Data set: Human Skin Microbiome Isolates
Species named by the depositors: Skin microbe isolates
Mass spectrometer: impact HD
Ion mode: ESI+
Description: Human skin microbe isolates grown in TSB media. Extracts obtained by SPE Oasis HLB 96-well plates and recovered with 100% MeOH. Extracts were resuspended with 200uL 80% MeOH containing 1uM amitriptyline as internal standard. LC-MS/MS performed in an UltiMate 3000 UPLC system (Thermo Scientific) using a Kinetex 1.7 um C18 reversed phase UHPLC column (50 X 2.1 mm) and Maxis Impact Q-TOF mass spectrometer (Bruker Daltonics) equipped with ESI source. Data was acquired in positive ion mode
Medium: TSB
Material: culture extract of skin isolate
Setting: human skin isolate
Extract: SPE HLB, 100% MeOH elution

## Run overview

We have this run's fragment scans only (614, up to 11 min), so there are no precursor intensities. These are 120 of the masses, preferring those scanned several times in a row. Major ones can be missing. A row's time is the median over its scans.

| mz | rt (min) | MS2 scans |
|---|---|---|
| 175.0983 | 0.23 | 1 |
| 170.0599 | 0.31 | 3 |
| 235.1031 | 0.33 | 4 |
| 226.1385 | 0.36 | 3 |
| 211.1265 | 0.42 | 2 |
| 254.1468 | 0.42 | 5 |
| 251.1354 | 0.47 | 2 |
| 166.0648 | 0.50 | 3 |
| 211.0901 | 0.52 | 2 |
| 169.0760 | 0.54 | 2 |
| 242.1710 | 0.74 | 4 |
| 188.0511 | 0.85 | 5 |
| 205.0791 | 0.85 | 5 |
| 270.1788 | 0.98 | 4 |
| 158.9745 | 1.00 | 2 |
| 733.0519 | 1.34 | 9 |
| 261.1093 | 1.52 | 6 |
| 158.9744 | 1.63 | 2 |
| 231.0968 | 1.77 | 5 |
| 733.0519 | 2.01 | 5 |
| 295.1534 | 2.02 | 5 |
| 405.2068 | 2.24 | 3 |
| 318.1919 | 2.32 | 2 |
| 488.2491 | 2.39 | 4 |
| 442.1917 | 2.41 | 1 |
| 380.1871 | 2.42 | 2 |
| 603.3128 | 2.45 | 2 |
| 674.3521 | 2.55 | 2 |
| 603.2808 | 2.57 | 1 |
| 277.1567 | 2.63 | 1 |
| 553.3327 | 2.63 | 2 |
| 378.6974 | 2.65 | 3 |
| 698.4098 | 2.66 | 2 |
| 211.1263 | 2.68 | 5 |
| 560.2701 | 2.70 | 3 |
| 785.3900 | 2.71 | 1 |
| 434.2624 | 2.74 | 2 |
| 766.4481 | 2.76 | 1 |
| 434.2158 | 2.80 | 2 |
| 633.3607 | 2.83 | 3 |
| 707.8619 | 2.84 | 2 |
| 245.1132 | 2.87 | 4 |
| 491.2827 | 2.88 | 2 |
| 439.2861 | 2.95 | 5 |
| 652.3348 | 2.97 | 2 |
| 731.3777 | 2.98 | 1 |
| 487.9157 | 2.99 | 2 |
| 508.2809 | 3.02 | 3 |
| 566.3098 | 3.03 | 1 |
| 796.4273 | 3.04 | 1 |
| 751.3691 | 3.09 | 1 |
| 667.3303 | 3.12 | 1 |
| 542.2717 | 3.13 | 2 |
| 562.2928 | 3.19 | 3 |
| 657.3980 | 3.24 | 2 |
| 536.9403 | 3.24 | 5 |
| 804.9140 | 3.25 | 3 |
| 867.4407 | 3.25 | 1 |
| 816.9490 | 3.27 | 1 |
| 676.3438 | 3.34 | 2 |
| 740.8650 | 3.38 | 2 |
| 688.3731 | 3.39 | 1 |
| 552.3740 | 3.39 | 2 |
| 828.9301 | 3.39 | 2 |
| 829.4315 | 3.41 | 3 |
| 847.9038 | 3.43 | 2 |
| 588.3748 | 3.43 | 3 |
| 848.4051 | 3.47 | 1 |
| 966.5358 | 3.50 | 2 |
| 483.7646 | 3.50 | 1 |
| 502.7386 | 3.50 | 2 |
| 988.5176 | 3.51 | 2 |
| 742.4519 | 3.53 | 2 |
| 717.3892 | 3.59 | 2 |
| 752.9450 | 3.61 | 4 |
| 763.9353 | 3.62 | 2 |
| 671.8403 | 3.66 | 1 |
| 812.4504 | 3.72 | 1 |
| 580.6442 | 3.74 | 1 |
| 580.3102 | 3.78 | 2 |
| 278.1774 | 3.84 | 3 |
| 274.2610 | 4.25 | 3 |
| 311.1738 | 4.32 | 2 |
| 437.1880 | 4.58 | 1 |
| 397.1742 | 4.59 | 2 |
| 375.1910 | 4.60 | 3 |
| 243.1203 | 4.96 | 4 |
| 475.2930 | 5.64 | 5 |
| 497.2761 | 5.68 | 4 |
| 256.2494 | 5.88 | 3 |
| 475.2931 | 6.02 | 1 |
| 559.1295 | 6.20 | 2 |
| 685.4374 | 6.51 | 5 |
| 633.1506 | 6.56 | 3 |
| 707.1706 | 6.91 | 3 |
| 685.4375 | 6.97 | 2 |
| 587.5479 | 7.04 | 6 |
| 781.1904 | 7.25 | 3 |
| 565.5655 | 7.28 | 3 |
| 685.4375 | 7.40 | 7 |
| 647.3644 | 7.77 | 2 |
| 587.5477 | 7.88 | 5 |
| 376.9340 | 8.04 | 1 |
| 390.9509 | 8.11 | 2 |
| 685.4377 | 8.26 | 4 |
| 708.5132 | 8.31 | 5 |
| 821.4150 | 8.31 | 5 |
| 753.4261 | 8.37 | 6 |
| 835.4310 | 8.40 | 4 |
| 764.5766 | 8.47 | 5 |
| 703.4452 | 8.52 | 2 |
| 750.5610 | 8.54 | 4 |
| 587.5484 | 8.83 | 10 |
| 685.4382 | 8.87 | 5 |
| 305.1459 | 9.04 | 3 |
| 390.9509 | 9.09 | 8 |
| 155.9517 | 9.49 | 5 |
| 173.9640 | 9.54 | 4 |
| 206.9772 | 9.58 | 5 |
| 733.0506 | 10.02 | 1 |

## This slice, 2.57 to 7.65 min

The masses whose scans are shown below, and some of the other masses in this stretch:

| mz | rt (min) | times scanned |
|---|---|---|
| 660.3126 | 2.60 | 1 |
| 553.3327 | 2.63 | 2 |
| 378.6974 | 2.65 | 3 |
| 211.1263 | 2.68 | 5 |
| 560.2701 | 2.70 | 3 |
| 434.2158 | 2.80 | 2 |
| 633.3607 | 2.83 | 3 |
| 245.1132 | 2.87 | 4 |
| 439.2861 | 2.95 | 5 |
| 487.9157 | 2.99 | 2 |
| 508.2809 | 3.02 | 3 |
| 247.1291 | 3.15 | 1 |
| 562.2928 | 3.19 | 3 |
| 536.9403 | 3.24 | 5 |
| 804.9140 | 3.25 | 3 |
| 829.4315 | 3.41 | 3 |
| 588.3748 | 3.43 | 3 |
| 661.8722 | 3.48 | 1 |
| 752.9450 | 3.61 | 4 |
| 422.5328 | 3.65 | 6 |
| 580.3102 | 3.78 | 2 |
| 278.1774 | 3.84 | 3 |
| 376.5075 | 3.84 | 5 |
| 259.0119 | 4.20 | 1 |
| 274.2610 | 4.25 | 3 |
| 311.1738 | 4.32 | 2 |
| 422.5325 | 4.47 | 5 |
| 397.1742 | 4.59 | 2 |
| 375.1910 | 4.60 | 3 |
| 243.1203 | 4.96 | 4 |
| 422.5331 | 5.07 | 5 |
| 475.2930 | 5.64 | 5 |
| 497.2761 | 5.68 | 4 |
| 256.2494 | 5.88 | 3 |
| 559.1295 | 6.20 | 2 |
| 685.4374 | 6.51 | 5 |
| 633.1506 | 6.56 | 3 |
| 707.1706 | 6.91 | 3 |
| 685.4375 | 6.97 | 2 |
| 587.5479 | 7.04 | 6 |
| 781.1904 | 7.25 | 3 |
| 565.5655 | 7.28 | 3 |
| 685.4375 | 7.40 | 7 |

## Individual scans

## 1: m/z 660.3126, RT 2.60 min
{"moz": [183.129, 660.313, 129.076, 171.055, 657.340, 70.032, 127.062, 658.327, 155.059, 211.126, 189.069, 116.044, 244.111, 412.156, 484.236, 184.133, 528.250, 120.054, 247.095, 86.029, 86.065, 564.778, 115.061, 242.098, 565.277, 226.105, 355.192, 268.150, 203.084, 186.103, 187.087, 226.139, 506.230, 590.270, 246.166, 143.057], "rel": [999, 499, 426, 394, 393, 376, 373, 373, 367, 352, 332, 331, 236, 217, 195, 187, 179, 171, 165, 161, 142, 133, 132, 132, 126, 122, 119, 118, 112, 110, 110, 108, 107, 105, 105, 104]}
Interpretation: C32H41F3N7O5+ fits the precursor's mass; [M+H]+ of C32H40F3N7O5. Structure not assigned.
Peak formulas, by exact mass: 129.076 = C4H9N4O+; 171.055 = C10H7N2O+; 183.129 = C10H16FN2+; 211.126 = C8H17F2N2O2+; 528.250 = C29H31FN7O2+; 660.313 = C32H41F3N7O5+ (precursor)

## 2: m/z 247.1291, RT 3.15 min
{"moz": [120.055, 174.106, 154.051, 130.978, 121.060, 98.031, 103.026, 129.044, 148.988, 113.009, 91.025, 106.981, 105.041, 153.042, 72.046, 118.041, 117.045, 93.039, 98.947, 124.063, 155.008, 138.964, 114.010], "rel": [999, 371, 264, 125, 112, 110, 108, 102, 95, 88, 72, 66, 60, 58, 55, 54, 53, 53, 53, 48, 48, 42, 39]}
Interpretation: Not annotated.

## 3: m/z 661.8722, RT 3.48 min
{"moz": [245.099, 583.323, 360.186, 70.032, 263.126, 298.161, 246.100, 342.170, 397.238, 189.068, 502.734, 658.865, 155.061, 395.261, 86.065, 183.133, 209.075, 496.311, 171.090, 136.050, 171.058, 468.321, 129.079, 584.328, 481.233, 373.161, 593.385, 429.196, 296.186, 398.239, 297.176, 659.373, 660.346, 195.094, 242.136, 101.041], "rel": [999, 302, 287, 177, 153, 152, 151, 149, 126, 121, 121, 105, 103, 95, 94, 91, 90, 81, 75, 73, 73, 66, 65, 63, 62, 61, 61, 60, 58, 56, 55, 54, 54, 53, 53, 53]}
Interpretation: Not annotated.

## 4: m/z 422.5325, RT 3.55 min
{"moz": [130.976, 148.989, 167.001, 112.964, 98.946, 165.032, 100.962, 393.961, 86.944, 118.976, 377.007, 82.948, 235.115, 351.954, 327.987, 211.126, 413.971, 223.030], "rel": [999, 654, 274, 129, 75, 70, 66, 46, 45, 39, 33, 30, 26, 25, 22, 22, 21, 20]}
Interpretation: Reads as inorganic or metal-containing ion. (p = 0.80)

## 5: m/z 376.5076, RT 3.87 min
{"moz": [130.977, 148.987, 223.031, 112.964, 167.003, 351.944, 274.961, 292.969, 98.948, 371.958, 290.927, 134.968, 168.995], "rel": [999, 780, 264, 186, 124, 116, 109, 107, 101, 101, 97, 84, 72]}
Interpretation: Reads as inorganic or metal-containing ion. (p = 0.80)

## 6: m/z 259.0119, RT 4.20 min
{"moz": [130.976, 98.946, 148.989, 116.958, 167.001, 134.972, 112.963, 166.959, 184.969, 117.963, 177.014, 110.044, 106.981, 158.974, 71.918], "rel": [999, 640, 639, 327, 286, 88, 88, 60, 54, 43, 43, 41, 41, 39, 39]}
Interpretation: Reads as inorganic or metal-containing ion. (p = 0.80)

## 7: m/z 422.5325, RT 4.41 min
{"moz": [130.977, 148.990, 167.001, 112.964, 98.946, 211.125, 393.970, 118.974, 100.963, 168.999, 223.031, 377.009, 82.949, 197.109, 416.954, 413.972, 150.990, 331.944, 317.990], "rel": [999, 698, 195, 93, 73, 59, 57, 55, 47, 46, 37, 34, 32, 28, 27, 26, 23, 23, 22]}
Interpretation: Reads as inorganic or metal-containing ion. (p = 0.80)

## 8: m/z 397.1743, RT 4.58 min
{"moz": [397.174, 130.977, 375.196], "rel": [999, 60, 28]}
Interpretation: Tentative composition C20H26N2NaO5+. This scan alone may not settle the call.

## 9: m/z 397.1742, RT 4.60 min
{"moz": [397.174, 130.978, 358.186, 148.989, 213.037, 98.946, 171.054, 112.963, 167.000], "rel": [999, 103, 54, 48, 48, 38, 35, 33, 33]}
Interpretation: Tentative composition C20H26N2NaO5+. This scan alone may not settle the call.

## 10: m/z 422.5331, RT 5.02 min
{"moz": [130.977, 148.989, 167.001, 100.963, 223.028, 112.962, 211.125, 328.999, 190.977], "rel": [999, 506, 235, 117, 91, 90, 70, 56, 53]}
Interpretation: Reads as inorganic or metal-containing ion. (p = 0.80)

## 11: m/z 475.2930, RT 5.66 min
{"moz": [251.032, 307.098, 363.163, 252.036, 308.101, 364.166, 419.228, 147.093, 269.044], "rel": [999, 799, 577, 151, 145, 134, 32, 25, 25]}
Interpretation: Tentative composition C26H35N8O+. Another ion of the same compound would help confirm this. Much of the strong signal is not assigned to this ion.

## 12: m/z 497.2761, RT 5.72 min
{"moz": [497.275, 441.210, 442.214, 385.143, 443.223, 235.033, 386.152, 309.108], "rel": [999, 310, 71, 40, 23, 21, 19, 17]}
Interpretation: Tentative composition C26H34N8NaO+. This scan alone may not settle the call.

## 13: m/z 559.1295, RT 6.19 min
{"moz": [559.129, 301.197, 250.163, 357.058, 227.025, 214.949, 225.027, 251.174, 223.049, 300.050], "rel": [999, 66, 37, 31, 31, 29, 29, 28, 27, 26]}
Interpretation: Tentative composition C26H25ClN6NaO3S+. This scan alone may not settle the call.

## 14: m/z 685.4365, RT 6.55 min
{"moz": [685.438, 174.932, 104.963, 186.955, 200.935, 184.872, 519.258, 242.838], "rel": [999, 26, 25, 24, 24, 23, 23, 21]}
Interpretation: Tentative composition C42H63NaO4P+. This scan alone may not settle the call.

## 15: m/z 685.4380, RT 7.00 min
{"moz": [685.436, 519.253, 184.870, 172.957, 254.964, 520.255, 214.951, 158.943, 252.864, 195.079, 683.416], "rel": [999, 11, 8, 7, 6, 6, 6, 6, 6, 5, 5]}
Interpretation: The ion is C42H63NaO4P+. Another ion of the same compound would help confirm this.

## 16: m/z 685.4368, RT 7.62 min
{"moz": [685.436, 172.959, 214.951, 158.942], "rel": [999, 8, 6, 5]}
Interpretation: The ion is C42H63NaO4P+. Another ion of the same compound would help confirm this.

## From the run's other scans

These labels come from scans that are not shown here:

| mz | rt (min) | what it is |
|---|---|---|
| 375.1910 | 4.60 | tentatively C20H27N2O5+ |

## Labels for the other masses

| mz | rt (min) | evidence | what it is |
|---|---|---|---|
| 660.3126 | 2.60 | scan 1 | probably C32H40F3N7O5 [M+H]+ |
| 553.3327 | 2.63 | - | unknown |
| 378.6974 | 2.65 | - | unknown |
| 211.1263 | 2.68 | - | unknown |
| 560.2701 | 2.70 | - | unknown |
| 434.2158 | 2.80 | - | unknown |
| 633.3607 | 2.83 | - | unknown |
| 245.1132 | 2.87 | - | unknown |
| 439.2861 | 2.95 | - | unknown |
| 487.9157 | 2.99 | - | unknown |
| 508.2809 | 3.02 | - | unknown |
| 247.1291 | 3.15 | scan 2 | unknown |
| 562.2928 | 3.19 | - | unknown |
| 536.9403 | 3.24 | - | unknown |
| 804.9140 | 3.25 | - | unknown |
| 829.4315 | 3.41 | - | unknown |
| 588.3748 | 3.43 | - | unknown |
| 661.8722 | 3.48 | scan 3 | unknown |
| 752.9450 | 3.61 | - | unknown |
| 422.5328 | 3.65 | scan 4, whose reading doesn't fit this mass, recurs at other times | unknown (perhaps background, or a peak's tail) |
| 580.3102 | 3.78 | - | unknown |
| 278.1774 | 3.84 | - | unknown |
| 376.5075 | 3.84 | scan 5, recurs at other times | probably an inorganic or metal-containing ion (perhaps background, or a peak's tail) |
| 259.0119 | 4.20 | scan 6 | probably an inorganic or metal-containing ion |
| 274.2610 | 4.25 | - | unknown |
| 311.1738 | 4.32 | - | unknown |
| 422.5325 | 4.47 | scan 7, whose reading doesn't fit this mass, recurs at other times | unknown (perhaps background, or a peak's tail) |
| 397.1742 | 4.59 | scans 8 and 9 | tentatively C20H26N2NaO5+ |
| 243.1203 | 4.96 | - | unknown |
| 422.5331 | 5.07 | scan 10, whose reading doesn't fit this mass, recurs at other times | unknown (perhaps background, or a peak's tail) |
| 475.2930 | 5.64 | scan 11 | tentatively C26H35N8O+ (the spectrum may be mixed) |
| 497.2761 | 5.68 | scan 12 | tentatively C26H34N8NaO+ |
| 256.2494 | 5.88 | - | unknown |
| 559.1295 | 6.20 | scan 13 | tentatively C26H25ClN6NaO3S+ |
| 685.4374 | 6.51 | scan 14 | tentatively C42H63NaO4P+ |
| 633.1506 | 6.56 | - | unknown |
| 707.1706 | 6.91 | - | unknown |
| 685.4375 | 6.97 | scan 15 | probably C42H63NaO4P+ |
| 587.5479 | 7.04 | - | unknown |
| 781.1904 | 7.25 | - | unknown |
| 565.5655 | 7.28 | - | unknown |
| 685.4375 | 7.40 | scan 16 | probably C42H63NaO4P+ |